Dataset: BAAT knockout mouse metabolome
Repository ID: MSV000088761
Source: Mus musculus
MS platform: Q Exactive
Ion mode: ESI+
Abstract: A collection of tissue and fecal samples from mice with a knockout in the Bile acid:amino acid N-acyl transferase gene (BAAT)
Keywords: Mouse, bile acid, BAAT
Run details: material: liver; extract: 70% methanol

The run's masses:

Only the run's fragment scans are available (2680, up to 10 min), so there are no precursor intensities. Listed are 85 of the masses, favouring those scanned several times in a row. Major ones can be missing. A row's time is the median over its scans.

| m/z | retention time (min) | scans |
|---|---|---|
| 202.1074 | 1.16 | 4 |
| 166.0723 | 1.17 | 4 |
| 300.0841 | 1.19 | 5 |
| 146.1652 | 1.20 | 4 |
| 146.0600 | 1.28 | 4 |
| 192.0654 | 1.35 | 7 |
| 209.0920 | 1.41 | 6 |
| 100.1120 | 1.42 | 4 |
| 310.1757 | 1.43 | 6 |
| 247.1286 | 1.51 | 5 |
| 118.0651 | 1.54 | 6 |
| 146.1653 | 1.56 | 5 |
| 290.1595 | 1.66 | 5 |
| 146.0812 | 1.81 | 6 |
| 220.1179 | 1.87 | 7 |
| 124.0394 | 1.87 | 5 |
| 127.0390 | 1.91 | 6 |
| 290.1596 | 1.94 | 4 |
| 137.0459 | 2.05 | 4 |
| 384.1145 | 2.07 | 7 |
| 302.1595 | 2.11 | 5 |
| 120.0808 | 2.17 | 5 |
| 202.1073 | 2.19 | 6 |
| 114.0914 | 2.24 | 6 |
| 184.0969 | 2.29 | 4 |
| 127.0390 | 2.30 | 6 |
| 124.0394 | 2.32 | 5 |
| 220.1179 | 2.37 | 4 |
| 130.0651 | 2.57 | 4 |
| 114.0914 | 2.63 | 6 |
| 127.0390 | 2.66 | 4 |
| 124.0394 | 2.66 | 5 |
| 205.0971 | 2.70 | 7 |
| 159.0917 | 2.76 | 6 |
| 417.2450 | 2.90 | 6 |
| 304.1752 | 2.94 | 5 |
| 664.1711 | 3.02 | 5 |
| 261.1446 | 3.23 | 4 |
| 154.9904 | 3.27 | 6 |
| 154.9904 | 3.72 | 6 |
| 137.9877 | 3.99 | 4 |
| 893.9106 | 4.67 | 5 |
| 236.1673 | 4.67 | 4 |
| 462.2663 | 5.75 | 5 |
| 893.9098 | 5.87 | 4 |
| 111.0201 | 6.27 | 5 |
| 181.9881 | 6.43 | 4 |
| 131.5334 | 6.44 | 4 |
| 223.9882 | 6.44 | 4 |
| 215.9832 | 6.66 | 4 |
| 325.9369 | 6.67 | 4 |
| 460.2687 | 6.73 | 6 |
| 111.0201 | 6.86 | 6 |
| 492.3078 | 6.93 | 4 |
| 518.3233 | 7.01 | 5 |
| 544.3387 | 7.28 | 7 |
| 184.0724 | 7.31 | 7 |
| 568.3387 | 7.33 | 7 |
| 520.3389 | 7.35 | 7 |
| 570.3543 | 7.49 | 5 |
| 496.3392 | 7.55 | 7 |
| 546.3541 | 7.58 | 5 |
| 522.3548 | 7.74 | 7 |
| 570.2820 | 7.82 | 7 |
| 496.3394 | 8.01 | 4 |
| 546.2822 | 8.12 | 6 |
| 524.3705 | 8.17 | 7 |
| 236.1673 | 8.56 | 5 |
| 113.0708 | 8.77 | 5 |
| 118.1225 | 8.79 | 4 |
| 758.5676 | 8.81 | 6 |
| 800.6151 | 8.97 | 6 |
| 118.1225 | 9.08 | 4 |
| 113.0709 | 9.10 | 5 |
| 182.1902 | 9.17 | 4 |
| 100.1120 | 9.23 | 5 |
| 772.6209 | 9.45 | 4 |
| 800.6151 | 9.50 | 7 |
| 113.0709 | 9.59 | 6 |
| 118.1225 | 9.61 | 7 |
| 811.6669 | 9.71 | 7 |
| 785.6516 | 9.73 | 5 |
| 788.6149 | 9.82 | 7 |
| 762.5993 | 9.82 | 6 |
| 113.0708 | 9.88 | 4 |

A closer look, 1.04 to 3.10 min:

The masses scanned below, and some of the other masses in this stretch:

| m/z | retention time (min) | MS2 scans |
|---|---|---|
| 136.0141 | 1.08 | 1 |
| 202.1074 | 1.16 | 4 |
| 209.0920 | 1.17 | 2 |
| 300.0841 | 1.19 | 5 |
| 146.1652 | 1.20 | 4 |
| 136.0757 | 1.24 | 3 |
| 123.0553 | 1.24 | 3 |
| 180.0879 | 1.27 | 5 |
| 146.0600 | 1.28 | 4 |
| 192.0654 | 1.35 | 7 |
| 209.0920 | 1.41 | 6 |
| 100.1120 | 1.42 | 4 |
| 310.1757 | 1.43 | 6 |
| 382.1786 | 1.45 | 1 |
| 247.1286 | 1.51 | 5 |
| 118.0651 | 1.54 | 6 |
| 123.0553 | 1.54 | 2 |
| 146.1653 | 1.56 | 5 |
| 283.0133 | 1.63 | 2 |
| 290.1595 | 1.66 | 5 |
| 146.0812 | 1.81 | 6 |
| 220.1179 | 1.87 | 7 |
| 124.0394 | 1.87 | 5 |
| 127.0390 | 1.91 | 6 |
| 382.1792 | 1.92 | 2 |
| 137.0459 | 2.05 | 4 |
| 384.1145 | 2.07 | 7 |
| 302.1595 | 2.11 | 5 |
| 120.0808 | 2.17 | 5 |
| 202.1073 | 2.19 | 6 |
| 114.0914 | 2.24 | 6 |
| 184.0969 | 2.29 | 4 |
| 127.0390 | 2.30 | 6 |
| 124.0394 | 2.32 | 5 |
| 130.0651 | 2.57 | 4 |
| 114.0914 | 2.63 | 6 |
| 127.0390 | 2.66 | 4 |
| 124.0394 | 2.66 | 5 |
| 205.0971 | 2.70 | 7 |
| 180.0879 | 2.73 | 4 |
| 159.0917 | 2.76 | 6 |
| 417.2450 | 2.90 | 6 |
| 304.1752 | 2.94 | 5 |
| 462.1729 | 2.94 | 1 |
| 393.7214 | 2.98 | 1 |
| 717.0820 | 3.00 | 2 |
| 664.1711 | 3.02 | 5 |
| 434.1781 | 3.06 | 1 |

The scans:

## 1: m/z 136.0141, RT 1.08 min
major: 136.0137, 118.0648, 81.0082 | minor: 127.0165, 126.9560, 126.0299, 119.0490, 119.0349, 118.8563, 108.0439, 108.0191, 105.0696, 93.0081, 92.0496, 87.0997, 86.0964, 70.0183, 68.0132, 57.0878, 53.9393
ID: Neutral losses: CO to 108.0191, HNCO to 93.0081. Small ions: 108.0191 C4H2N3O+, 68.0132 C3H2NO+.

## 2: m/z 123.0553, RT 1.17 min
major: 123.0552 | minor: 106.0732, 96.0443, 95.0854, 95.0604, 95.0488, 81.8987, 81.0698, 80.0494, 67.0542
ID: Nicotinamide, NC(=O)c1cccnc1; C6H6N2O, [M+H]+. No standard was run. (p = 0.91).
Structure candidates for C6H6N2O [M+H]+, most likely first: Nicotinamide, NC(=O)c1cccnc1 91%; other 9%
Peak assignments: 67.0542 = C5H7+ loss of CN2O; 80.0494 = C5H6N+ loss of HNCO; 95.0604 = C5H7N2+ loss of CO; 96.0443 = C5H6NO+ loss of HCN; 123.0552 = C6H7N2O+ (precursor)

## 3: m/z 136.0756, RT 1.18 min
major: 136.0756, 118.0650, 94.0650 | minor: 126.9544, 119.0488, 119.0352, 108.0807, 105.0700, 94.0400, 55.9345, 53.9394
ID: The ion is C8H10NO+. Possibly formed in the source. (p = 1.00).
Peak assignments: 94.0650 = C6H8N+ loss of C2H2O; 118.0650 = C8H8N+ loss of H2O; 119.0488 = C8H7O+ loss of NH3; 136.0756 = C8H10NO+ (precursor)

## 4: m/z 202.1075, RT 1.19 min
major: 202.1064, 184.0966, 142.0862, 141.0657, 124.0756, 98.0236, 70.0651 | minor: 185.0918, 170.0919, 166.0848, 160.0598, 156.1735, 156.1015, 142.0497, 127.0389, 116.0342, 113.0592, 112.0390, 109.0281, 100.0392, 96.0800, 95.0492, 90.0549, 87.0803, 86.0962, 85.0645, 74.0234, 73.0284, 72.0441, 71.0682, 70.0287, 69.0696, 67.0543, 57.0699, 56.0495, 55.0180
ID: The ion is C9H16NO4+. (p = 0.98).
Peak assignments: 55.0180 = C3H3O+; 56.0495 = C3H6N+; 57.0699 = C4H9+; 67.0543 = C5H7+; 69.0696 = C5H9+; 70.0287 = C3H4NO+; 70.0651 = C4H8N+; 72.0441 = C3H6NO+; 73.0284 = C3H5O2+; 74.0234 = C2H4NO2+; 85.0645 = C5H9O+; 86.0962 = C5H12N+; 87.0803 = C5H11O+; 90.0549 = C3H8NO2+; 95.0492 = C6H7O+; 96.0800 = C6H10N+; 98.0236 = C4H4NO2+; 100.0392 = C4H6NO2+; 109.0281 = C6H5O2+; 112.0390 = C5H6NO2+ loss of C4H10O2; 113.0592 = C6H9O2+ loss of C3H7NO2; 116.0342 = C4H6NO3+ loss of C5H10O; 124.0756 = C7H10NO+ loss of C2H6O3; 127.0389 = C6H7O3+ loss of C3H9NO; 142.0497 = C6H8NO3+ loss of C3H8O; 142.0862 = C7H12NO2+ loss of C2H4O2; 156.1015 = C8H14NO2+ loss of CH2O2; 160.0598 = C6H10NO4+ loss of C3H6; 184.0966 = C9H14NO3+ loss of H2O; 202.1064 = C9H16NO4+ (precursor)

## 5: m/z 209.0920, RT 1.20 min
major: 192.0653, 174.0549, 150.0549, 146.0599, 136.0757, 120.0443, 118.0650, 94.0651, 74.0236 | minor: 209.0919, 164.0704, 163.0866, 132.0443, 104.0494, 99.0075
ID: Putatively Kynurenine (C10H12N2O3, [M+H]+): Nc1ccccc1C(=O)CC(N)C(=O)O.
Peak assignments: 74.0236 = C2H4NO2+; 94.0651 = C6H8N+ (*c1ccccc1N); 99.0075 = C4H3O3+; 104.0494 = C7H6N+; 118.0650 = C8H8N+ loss of C2H5NO3; 120.0443 = C7H6NO+ (*C(=O)c1ccccc1N); 132.0443 = C8H6NO+ loss of C2H7NO2; 136.0757 = C8H10NO+ (*CC(=O)c1ccccc1N); 146.0599 = C9H8NO+ loss of CH5NO2; 150.0549 = C8H8NO2+ loss of C2H5NO; 163.0866 = C9H11N2O+ loss of CH2O2; 164.0704 = C9H10NO2+ loss of CH3NO; 174.0549 = C10H8NO2+ loss of H2O + NH3; 192.0653 = C10H10NO3+ loss of NH3; 209.0919 = C10H13N2O3+ (precursor)

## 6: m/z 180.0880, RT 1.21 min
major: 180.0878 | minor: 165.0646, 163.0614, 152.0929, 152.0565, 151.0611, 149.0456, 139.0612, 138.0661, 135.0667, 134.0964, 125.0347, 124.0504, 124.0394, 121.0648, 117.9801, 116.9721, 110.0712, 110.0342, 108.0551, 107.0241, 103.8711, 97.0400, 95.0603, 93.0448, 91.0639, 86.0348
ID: The ion is C7H10N5O+. (p = 0.99).
Peak assignments: 93.0448 = C5H5N2+ loss of C2H5N3O; 95.0603 = C5H7N2+ loss of C2H3N3O; 97.0400 = C4H5N2O+ loss of C3H5N3; 107.0241 = C5H3N2O+ loss of C2H7N3; 108.0551 = C5H6N3+ loss of C2H4N2O; 110.0342 = C4H4N3O+ loss of C3H6N2; 110.0712 = C5H8N3+ loss of C2H2N2O; 124.0504 = C5H6N3O+ loss of C2H4N2; 135.0667 = C6H7N4+ loss of CH3NO; 138.0661 = C6H8N3O+ loss of CH2N2; 139.0612 = C5H7N4O+ loss of C2H3N; 149.0456 = C6H5N4O+ loss of CH5N; 151.0611 = C6H7N4O+ loss of CH3N; 152.0565 = C5H6N5O+ loss of C2H4; 152.0929 = C6H10N5+ loss of CO; 163.0614 = C7H7N4O+ loss of NH3; 165.0646 = C6H7N5O+•; 180.0878 = C7H10N5O+ (precursor)

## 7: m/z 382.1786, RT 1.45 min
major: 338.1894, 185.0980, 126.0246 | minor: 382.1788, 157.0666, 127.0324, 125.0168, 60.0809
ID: Reads as metal adduct ion. (p = 0.53)

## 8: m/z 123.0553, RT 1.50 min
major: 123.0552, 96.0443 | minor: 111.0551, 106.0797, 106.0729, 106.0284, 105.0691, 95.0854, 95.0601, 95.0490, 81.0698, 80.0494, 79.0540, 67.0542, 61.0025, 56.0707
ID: Likely Nicotinamide, NC(=O)c1cccnc1 (C6H6N2O, [M+H]+). (p = 0.86). Likely class: Pyridines and derivatives.
Structure candidates for C6H6N2O [M+H]+, most likely first: Nicotinamide, NC(=O)c1cccnc1 86%; Isonicotinamide, NC(=O)c1ccncc1 5%; other 9%
Peak assignments: 67.0542 = C5H7+ loss of CN2O; 80.0494 = C5H6N+ loss of HNCO; 95.0601 = C5H7N2+ loss of CO; 96.0443 = C5H6NO+ loss of HCN; 106.0284 = C6H4NO+ loss of NH3; 123.0552 = C6H7N2O+ (precursor)

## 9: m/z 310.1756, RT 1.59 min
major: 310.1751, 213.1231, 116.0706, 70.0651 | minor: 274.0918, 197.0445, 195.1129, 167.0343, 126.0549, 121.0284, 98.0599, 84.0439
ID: Likely Pro-Pro-Pro, O=C(O)C1CCCN1C(=O)C1CCCN1C(=O)C1CCCN1 or a close isomer (C15H23N3O4, [M+H]+). (p = 0.77).
Peak assignments: 70.0651 = C4H8N+; 84.0439 = C4H6NO+; 98.0599 = C5H8NO+; 116.0706 = C5H10NO2+; 121.0284 = C7H5O2+; 126.0549 = C6H8NO2+; 195.1129 = C10H15N2O2+; 213.1231 = C10H17N2O3+ loss of C5H7NO; 310.1751 = C15H24N3O4+ (precursor)

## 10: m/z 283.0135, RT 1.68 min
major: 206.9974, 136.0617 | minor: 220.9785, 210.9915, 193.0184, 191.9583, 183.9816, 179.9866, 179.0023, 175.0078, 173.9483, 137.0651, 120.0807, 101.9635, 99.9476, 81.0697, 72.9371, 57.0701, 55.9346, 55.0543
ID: Probably not a sample metabolite as such: iron adduct ion, FeC10H13NO5+. (p = 0.77)

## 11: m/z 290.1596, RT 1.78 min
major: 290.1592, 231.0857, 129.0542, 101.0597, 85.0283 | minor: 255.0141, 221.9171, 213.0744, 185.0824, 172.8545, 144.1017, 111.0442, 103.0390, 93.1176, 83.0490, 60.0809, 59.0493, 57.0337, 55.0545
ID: A weak lead: CAR 6:1;O2, C13H23NO6, [M+H]+. (p = 0.75).
Peak assignments: 55.0545 = C4H7+; 57.0337 = C3H5O+; 60.0809 = C3H10N+; 83.0490 = C5H7O+; 85.0283 = C4H5O2+; 101.0597 = C5H9O2+; 111.0442 = C6H7O2+; 129.0542 = C6H9O3+; 231.0857 = C10H15O6+ loss of C3H9N; 290.1592 = C13H24NO6+ (precursor)

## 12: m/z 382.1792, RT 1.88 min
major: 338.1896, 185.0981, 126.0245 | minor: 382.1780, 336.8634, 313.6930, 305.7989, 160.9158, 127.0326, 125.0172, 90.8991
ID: Neutral losses: CO2 to 338.1896. Tentative formulas, best first: C18H28N3O4S+, score 0.31.

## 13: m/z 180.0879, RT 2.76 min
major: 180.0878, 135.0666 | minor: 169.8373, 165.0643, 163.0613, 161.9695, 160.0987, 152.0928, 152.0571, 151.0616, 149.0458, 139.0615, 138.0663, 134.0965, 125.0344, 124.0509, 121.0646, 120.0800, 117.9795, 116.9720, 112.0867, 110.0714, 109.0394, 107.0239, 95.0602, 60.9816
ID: Ion C7H10N5O+, likely [M+H]+ of C7H9N5O; structure open. (p = 0.85).
Peak assignments: 95.0602 = C5H7N2+ loss of C2H3N3O; 107.0239 = C5H3N2O+ loss of C2H7N3; 109.0394 = C5H5N2O+ loss of C2H5N3; 110.0714 = C5H8N3+ loss of C2H2N2O; 112.0867 = C5H10N3+ loss of C2N2O; 124.0509 = C5H6N3O+ loss of C2H4N2; 135.0666 = C6H7N4+ loss of CH3NO; 138.0663 = C6H8N3O+ loss of CH2N2; 139.0615 = C5H7N4O+ loss of C2H3N; 149.0458 = C6H5N4O+ loss of CH5N; 151.0616 = C6H7N4O+ loss of CH3N; 152.0571 = C5H6N5O+ loss of C2H4; 152.0928 = C6H10N5+ loss of CO; 163.0613 = C7H7N4O+ loss of NH3; 165.0643 = C6H7N5O+•; 180.0878 = C7H10N5O+ (precursor)

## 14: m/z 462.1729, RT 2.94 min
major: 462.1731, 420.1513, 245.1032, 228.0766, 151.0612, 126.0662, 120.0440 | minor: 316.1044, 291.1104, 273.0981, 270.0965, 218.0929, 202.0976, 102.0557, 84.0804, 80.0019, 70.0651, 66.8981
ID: Small ions: 151.0612 C6H7N4O+, 126.0662 C5H8N3O+, 84.0804 C5H10N+, 70.0651 C4H8N+.

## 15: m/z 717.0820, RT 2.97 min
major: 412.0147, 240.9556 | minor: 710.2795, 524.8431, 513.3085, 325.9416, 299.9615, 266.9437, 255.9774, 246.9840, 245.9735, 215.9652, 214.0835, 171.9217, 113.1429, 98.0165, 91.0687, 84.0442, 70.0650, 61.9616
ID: Small ions: 84.0442 C4H6NO+, 70.0650 C4H8N+.

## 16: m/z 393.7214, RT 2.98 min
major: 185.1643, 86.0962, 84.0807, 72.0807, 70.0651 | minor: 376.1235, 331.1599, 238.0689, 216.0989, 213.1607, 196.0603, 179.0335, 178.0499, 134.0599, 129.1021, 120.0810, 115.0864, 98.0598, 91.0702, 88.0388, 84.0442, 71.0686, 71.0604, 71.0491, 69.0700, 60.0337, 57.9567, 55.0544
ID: Small ions: 115.0864 C5H11N2O+, 86.0962 C5H12N+, 84.0807 C5H10N+, 84.0442 C4H6NO+, 72.0807 C4H10N+, 71.0604 C3H7N2+, 70.0651 C4H8N+, 55.0544 C4H7+.

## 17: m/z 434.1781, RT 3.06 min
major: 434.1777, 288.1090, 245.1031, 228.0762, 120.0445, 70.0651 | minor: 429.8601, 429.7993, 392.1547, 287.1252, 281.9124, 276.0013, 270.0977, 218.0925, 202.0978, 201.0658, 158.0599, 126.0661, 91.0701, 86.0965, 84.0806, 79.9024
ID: Tentative composition C20H29NNaO8+. Another ion of the same compound would help confirm this.

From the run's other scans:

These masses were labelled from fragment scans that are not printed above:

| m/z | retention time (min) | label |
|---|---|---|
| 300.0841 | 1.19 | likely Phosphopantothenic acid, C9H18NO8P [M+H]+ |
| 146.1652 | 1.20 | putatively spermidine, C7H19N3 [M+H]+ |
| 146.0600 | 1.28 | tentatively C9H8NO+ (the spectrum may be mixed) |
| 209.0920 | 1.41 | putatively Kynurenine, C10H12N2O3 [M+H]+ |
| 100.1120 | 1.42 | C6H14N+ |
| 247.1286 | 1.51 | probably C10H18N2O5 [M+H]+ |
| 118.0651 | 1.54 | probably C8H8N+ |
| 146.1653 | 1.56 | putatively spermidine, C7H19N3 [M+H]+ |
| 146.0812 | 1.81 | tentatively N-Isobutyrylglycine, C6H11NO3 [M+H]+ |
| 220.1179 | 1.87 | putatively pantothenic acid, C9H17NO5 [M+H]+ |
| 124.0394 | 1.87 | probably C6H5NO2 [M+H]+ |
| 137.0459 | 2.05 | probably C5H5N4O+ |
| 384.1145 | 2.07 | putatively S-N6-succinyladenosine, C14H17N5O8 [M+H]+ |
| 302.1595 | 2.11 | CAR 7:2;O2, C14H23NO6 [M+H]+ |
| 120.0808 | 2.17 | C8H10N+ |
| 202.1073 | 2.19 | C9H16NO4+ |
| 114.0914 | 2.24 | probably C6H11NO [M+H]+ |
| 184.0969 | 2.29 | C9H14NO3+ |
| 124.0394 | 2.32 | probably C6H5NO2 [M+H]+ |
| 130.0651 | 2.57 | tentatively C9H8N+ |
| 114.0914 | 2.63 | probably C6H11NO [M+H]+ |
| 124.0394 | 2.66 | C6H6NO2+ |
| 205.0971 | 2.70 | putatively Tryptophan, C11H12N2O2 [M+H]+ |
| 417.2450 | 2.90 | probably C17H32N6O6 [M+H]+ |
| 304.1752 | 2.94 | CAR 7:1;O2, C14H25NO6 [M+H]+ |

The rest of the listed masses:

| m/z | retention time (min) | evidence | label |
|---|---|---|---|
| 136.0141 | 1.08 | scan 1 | unlabelled |
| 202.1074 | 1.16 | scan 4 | C9H16NO4+ |
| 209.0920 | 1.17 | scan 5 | putatively Kynurenine, C10H12N2O3 [M+H]+ |
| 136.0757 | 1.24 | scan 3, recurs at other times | C8H10NO+ (perhaps background, or a peak's tail) |
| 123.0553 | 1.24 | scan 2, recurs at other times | Nicotinamide, C6H6N2O [M+H]+ (perhaps background, or a peak's tail) |
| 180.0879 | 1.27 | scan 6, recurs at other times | C7H10N5O+ (perhaps background, or a peak's tail) |
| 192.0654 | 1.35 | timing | probably [M+H-NH3]+ of the molecule that gives 209.0920 (putatively Kynurenine) |
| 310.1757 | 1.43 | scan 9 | likely Pro-Pro-Pro or an isomer, C15H23N3O4 [M+H]+ |
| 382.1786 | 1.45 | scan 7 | probably a metal adduct ion |
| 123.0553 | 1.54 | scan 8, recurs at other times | likely Nicotinamide, C6H6N2O [M+H]+ (perhaps background, or a peak's tail) |
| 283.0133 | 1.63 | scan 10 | probably an iron adduct ion |
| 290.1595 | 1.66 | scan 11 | tentatively CAR 6:1;O2, C13H23NO6 [M+H]+ |
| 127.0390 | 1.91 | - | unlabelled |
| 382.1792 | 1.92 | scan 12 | unlabelled |
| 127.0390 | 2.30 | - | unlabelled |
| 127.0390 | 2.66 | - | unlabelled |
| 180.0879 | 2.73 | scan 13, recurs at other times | probably C7H9N5O [M+H]+ (perhaps background, or a peak's tail) |
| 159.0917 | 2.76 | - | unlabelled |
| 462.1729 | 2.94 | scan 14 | unlabelled |
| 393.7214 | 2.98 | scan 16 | unlabelled |
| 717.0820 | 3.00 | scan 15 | unlabelled |
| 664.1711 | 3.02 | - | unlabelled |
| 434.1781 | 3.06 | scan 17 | tentatively C20H29NNaO8+ |

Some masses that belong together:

- At 1.41 min, 2 masses probably come from one molecule, putatively Kynurenine (C10H12N2O3): 209.0920 [M+H]+ and 192.0654 [M+H-NH3]+.